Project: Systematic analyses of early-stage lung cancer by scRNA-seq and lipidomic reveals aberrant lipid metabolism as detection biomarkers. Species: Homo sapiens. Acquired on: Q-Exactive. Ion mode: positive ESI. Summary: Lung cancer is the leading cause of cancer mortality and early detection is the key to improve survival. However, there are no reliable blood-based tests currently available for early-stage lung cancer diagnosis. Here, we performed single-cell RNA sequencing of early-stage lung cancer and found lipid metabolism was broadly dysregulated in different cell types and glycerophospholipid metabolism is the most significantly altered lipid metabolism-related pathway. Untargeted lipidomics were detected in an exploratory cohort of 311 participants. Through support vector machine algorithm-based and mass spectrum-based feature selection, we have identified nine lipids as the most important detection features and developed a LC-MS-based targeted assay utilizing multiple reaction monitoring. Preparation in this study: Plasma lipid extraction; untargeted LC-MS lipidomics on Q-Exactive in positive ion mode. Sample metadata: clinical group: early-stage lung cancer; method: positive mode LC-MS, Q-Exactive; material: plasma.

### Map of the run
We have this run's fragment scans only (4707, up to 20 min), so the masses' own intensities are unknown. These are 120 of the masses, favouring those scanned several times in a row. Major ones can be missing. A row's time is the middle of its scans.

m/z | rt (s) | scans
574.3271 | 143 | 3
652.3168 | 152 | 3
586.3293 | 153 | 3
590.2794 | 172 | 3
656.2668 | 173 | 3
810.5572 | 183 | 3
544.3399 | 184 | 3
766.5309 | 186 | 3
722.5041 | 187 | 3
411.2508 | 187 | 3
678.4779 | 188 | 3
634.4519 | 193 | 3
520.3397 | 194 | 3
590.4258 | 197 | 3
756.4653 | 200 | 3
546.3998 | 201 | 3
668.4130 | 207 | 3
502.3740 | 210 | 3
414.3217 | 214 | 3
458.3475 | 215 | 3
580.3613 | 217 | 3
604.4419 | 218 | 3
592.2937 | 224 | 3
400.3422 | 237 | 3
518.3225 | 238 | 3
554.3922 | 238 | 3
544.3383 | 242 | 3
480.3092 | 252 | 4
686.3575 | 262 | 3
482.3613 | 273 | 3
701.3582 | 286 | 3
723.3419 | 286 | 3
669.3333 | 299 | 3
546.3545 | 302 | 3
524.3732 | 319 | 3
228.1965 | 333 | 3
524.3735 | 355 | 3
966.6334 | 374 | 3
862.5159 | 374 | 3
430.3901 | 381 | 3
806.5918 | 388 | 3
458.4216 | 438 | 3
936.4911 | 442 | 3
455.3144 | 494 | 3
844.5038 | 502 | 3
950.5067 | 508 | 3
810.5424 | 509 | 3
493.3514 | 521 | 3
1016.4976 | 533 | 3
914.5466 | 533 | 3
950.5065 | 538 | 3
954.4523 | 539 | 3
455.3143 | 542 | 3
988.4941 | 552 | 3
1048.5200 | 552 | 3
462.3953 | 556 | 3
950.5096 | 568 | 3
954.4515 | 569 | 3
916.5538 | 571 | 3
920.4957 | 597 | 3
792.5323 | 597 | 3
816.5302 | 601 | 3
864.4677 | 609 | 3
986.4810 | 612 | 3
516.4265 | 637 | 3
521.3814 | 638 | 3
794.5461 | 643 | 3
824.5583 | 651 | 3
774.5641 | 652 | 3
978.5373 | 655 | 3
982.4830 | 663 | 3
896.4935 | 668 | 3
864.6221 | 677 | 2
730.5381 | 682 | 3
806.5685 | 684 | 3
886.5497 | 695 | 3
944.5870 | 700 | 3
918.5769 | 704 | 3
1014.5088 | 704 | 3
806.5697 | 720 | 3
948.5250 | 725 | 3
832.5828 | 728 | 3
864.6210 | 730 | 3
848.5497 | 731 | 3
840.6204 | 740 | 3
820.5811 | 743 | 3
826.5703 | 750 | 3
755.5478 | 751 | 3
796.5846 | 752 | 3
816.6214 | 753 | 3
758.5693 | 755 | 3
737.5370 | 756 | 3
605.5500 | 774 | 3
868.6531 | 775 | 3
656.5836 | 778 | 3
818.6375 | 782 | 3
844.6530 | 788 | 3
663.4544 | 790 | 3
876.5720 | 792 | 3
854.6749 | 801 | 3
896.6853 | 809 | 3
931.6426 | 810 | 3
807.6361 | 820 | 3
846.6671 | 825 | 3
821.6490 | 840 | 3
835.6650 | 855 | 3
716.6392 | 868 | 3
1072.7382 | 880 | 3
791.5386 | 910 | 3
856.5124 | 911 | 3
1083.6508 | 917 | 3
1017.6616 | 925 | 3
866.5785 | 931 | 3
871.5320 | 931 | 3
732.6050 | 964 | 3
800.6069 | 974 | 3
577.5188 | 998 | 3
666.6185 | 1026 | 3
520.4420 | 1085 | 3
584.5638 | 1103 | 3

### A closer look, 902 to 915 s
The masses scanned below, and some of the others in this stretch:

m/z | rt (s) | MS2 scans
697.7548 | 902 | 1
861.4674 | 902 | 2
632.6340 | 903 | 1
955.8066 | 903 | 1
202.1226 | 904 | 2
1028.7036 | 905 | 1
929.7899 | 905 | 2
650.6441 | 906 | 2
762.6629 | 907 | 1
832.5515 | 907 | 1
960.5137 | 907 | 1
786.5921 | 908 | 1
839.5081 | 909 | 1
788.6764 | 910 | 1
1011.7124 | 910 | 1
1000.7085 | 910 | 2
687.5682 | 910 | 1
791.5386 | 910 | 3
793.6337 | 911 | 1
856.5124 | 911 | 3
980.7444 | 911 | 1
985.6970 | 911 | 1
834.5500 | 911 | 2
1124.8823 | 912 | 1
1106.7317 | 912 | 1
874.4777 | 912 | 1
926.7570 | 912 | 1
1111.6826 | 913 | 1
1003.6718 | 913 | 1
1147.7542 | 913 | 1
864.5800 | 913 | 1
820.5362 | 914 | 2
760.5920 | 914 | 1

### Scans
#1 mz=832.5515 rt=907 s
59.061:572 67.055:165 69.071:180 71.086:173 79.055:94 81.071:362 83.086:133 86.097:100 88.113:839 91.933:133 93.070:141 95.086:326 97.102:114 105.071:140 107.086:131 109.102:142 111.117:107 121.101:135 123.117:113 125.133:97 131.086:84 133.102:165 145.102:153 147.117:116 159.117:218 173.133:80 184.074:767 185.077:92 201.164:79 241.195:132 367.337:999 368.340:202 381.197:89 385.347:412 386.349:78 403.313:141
Small ions: 173.133 C13H17+, 159.117 C12H15+, 145.102 C11H13+, 133.102 C10H13+, 131.086 C10H11+, 125.133 C9H17+, 123.117 C9H15+, 121.101 C9H13+, 111.117 C8H15+, 109.102 C8H13+, 107.086 C8H11+, 105.071 C8H9+, 97.102 C7H13+, 95.086 C7H11+, 93.070 C7H9+, 88.113 C5H14N+, 86.097 C5H12N+, 83.086 C6H11+, 81.071 C6H9+, 79.055 C6H7+, 71.086 C5H11+, 69.071 C5H9+, 67.055 C5H7+, 59.061 C2H7N2+.

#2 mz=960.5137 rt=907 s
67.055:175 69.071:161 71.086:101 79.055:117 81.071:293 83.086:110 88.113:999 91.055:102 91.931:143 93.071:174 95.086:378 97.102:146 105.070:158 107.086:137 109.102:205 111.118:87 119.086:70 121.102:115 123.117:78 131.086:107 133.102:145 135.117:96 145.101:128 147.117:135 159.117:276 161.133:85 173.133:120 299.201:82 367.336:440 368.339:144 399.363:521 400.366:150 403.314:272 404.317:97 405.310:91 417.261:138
Small ions: 173.133 C13H17+, 135.117 C10H15+, 133.102 C10H13+, 131.086 C10H11+, 123.117 C9H15+, 121.102 C9H13+, 119.086 C9H11+, 111.118 C8H15+, 109.102 C8H13+, 107.086 C8H11+, 105.070 C8H9+, 97.102 C7H13+, 95.086 C7H11+, 93.071 C7H9+, 91.055 C7H7+, 88.113 C5H14N+, 83.086 C6H11+, 81.071 C6H9+, 79.055 C6H7+, 71.086 C5H11+, 69.071 C5H9+, 67.055 C5H7+.

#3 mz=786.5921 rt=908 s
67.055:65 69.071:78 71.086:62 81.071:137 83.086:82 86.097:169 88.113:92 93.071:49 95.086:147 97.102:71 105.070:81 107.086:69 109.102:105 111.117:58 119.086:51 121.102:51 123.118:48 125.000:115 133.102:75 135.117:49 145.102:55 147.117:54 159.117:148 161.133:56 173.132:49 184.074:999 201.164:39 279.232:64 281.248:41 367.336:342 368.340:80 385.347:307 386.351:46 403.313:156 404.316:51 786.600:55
Small ions: 159.117 C12H15+, 147.117 C11H15+, 145.102 C11H13+, 133.102 C10H13+, 121.102 C9H13+, 119.086 C9H11+, 111.117 C8H15+, 109.102 C8H13+, 107.086 C8H11+, 105.070 C8H9+, 97.102 C7H13+, 95.086 C7H11+, 88.113 C5H14N+, 86.097 C5H12N+, 83.086 C6H11+, 81.071 C6H9+, 71.086 C5H11+, 69.071 C5H9+, 67.055 C5H7+.

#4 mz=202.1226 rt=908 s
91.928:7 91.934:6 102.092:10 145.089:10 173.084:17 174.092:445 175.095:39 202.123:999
Tentatively 6-ethoxy-2,4-dimethylquinoline, CCOc1ccc2nc(C)cc(C)c2c1 (C13H15NO, [M+H]+). Estimated probability 0.66.
Possible structures for C13H15NO [M+H]+ (probability):
- 6-ethoxy-2,4-dimethylquinoline, CCOc1ccc2nc(C)cc(C)c2c1: 66%
- something else: 34%
Annotated peaks:
- 174.092 C11H12NO+ (C2H4 lost)
- 202.123 C13H16NO+ precursor

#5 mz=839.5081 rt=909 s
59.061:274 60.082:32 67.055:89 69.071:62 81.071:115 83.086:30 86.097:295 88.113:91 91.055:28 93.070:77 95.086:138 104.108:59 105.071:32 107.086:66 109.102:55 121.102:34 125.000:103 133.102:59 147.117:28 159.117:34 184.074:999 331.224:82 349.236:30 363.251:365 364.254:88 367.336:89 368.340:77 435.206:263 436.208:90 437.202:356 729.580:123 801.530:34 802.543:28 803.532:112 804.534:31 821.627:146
Losses from the precursor: HCl to 803.532. Small ions: 133.102 C10H13+, 109.102 C8H13+, 107.086 C8H11+, 104.108 C5H14NO+, 95.086 C7H11+, 93.070 C7H9+, 88.113 C5H14N+, 86.097 C5H12N+, 81.071 C6H9+, 69.071 C5H9+, 67.055 C5H7+, 59.061 C2H7N2+.

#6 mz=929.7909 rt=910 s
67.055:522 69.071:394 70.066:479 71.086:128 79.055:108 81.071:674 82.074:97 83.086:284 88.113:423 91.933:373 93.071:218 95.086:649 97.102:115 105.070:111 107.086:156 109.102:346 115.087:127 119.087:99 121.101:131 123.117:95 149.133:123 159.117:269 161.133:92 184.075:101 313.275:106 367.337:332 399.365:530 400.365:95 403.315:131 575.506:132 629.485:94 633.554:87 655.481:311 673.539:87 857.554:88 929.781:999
Small ions: 159.117 C12H15+, 149.133 C11H17+, 123.117 C9H15+, 121.101 C9H13+, 119.087 C9H11+, 115.087 C5H11N2O+, 109.102 C8H13+, 107.086 C8H11+, 105.070 C8H9+, 97.102 C7H13+, 95.086 C7H11+, 93.071 C7H9+, 88.113 C5H14N+, 83.086 C6H11+, 81.071 C6H9+, 79.055 C6H7+, 71.086 C5H11+, 70.066 C4H8N+, 69.071 C5H9+, 67.055 C5H7+.

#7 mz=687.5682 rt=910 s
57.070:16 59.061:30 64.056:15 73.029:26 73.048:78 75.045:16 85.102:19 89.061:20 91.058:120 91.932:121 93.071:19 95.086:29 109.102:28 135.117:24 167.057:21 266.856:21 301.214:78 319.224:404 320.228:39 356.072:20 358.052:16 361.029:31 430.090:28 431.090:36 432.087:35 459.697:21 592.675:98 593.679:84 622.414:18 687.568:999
Likely the lipid CE 18:2;O (C45H76O3, [M+Na]+).

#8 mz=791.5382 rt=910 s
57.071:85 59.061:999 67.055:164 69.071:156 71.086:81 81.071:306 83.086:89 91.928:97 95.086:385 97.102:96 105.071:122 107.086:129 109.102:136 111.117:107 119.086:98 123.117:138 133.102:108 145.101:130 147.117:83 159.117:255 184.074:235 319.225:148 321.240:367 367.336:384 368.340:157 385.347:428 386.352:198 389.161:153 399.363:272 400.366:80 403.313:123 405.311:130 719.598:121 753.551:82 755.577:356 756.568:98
Small ions: 147.117 C11H15+, 133.102 C10H13+, 123.117 C9H15+, 119.086 C9H11+, 111.117 C8H15+, 109.102 C8H13+, 107.086 C8H11+, 105.071 C8H9+, 97.102 C7H13+, 95.086 C7H11+, 83.086 C6H11+, 81.071 C6H9+, 71.086 C5H11+, 69.071 C5H9+, 67.055 C5H7+, 59.061 C2H7N2+, 57.071 C4H9+.

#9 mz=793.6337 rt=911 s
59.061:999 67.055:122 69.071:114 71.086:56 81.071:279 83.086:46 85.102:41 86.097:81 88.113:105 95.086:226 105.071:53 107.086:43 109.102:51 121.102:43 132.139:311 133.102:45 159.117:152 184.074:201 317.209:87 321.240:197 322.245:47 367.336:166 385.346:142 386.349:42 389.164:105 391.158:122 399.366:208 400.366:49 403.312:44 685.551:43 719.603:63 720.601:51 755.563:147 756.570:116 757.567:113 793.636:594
Ion formula probably C49H86NaO6+. Another ion of the same compound would help confirm this.

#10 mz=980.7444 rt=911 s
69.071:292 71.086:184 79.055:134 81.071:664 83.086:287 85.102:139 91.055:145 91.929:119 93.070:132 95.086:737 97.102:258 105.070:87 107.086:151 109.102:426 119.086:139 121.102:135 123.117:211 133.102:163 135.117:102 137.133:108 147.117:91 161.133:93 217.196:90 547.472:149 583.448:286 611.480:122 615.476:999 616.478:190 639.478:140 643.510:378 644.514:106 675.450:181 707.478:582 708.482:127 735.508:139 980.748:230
Small ions: 147.117 C11H15+, 137.133 C10H17+, 135.117 C10H15+, 133.102 C10H13+, 123.117 C9H15+, 121.102 C9H13+, 119.086 C9H11+, 109.102 C8H13+, 107.086 C8H11+, 105.070 C8H9+, 97.102 C7H13+, 95.086 C7H11+, 93.070 C7H9+, 91.055 C7H7+, 85.102 C6H13+, 83.086 C6H11+, 81.071 C6H9+, 79.055 C6H7+, 71.086 C5H11+, 69.071 C5H9+.

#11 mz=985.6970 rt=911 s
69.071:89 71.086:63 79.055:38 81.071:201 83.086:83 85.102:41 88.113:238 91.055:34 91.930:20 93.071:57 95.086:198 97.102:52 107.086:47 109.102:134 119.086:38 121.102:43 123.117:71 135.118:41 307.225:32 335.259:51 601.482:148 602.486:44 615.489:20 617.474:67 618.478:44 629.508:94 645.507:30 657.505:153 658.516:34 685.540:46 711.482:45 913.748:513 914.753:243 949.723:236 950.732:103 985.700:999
Losses from the precursor: HCl to 949.723. Small ions: 135.118 C10H15+, 123.117 C9H15+, 121.102 C9H13+, 119.086 C9H11+, 109.102 C8H13+, 107.086 C8H11+, 97.102 C7H13+, 95.086 C7H11+, 93.071 C7H9+, 91.055 C7H7+, 88.113 C5H14N+, 85.102 C6H13+, 83.086 C6H11+, 81.071 C6H9+, 79.055 C6H7+, 71.086 C5H11+, 69.071 C5H9+.

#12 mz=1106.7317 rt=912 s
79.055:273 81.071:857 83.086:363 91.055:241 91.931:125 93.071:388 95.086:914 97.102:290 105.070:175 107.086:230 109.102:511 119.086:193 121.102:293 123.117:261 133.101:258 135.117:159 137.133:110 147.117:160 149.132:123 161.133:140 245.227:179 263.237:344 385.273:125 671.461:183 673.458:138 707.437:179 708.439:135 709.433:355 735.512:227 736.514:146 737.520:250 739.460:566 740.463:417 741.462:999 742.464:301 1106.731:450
Small ions: 161.133 C12H17+, 123.117 C9H15+, 121.102 C9H13+, 119.086 C9H11+, 109.102 C8H13+, 107.086 C8H11+, 105.070 C8H9+, 97.102 C7H13+, 95.086 C7H11+, 93.071 C7H9+, 91.055 C7H7+, 83.086 C6H11+, 81.071 C6H9+, 79.055 C6H7+.

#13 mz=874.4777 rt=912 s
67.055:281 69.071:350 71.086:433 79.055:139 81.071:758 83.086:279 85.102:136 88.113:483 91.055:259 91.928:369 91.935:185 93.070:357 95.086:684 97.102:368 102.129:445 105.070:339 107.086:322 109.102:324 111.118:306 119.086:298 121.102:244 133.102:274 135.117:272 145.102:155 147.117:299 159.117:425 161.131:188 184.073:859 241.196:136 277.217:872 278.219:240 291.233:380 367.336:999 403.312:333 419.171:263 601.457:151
Small ions: 145.102 C11H13+, 135.117 C10H15+, 133.102 C10H13+, 121.102 C9H13+, 119.086 C9H11+, 111.118 C8H15+, 109.102 C8H13+, 107.086 C8H11+, 105.070 C8H9+, 102.129 C6H16N+, 97.102 C7H13+, 95.086 C7H11+, 93.070 C7H9+, 91.055 C7H7+, 88.113 C5H14N+, 85.102 C6H13+, 83.086 C6H11+, 81.071 C6H9+, 79.055 C6H7+, 71.086 C5H11+, 69.071 C5H9+, 67.055 C5H7+.

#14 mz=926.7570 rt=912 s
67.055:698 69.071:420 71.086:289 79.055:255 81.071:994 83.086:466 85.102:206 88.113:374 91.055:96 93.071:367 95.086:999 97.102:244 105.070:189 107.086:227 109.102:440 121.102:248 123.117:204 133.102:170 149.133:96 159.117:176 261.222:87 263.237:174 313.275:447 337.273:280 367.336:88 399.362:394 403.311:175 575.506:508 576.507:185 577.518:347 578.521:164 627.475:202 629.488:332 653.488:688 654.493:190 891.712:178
Small ions: 149.133 C11H17+, 133.102 C10H13+, 123.117 C9H15+, 121.102 C9H13+, 109.102 C8H13+, 107.086 C8H11+, 105.070 C8H9+, 97.102 C7H13+, 95.086 C7H11+, 93.071 C7H9+, 91.055 C7H7+, 88.113 C5H14N+, 85.102 C6H13+, 83.086 C6H11+, 81.071 C6H9+, 79.055 C6H7+, 71.086 C5H11+, 69.071 C5H9+, 67.055 C5H7+.

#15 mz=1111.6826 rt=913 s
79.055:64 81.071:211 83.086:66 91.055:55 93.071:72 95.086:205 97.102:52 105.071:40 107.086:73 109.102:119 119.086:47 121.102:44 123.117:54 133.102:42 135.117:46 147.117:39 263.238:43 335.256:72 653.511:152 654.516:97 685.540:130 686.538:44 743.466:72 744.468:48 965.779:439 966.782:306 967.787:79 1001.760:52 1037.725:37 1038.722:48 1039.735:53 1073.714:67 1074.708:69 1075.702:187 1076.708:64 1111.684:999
Small ions: 147.117 C11H15+, 135.117 C10H15+, 133.102 C10H13+, 123.117 C9H15+, 121.102 C9H13+, 119.086 C9H11+, 109.102 C8H13+, 107.086 C8H11+, 105.071 C8H9+, 97.102 C7H13+, 95.086 C7H11+, 93.071 C7H9+, 91.055 C7H7+, 83.086 C6H11+, 81.071 C6H9+, 79.055 C6H7+.

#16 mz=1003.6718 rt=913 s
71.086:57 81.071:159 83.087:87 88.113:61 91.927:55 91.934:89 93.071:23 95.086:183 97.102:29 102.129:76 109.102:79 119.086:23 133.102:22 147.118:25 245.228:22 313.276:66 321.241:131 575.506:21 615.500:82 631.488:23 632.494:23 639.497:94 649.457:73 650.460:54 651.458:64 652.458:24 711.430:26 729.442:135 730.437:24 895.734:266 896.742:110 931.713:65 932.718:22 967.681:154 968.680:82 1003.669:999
Small ions: 147.118 C11H15+, 133.102 C10H13+, 119.086 C9H11+, 109.102 C8H13+, 102.129 C6H16N+, 97.102 C7H13+, 95.086 C7H11+, 93.071 C7H9+, 88.113 C5H14N+, 83.087 C6H11+, 81.071 C6H9+, 71.086 C5H11+.

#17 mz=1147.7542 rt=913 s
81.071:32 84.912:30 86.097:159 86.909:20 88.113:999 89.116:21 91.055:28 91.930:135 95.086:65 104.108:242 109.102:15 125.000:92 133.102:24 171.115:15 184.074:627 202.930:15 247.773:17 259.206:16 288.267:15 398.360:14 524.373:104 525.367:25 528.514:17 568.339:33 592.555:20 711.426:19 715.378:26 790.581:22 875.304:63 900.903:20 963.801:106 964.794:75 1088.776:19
Small ions: 104.108 C5H14NO+, 95.086 C7H11+, 88.113 C5H14N+, 86.097 C5H12N+.

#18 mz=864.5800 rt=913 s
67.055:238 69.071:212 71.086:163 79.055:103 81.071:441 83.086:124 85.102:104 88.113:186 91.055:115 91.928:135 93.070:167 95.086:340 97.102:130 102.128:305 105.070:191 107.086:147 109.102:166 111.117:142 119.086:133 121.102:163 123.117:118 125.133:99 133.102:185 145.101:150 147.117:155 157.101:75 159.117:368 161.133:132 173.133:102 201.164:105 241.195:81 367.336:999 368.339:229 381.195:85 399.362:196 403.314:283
Small ions: 173.133 C13H17+, 161.133 C12H17+, 159.117 C12H15+, 133.102 C10H13+, 125.133 C9H17+, 123.117 C9H15+, 121.102 C9H13+, 119.086 C9H11+, 111.117 C8H15+, 109.102 C8H13+, 107.086 C8H11+, 105.070 C8H9+, 102.128 C6H16N+, 97.102 C7H13+, 95.086 C7H11+, 93.070 C7H9+, 91.055 C7H7+, 88.113 C5H14N+, 85.102 C6H13+, 83.086 C6H11+, 81.071 C6H9+, 79.055 C6H7+, 71.086 C5H11+, 69.071 C5H9+, 67.055 C5H7+.

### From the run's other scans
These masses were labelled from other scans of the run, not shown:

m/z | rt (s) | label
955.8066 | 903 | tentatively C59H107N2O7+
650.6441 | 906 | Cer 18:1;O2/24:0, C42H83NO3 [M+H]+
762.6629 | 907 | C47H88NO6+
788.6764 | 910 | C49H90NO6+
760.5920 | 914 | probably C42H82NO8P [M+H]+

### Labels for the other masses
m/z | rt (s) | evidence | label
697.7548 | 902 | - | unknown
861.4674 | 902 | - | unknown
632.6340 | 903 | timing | probably [M+H-H2O]+ of the molecule that gives 650.6441 (Cer 18:1;O2/24:0)
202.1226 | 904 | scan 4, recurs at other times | tentatively 6-ethoxy-2,4-dimethylquinoline, C13H15NO [M+H]+ (perhaps background, or a peak's tail)
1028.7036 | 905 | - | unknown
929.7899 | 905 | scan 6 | unknown
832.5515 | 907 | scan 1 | unknown
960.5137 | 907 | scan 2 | unknown
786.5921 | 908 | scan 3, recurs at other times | unknown (perhaps background, or a peak's tail)
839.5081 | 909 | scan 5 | unknown
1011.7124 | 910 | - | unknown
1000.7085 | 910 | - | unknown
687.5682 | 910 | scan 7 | likely CE 18:2;O, C45H76O3 [M+Na]+
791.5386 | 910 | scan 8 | unknown
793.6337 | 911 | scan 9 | tentatively C49H86NaO6+
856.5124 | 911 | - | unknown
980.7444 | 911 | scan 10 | unknown
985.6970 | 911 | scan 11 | unknown
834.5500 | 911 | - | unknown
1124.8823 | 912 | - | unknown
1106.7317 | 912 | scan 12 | unknown
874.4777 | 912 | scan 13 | unknown
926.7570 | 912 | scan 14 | unknown
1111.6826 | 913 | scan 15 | unknown
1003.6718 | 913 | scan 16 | unknown
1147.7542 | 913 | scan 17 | unknown
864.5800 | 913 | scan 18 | unknown
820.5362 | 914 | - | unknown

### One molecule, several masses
- At 906 s, 2 masses probably come from one molecule, Cer 18:1;O2/24:0 (C42H83NO3): 650.6441 [M+H]+ and 632.6340 [M+H-H2O]+.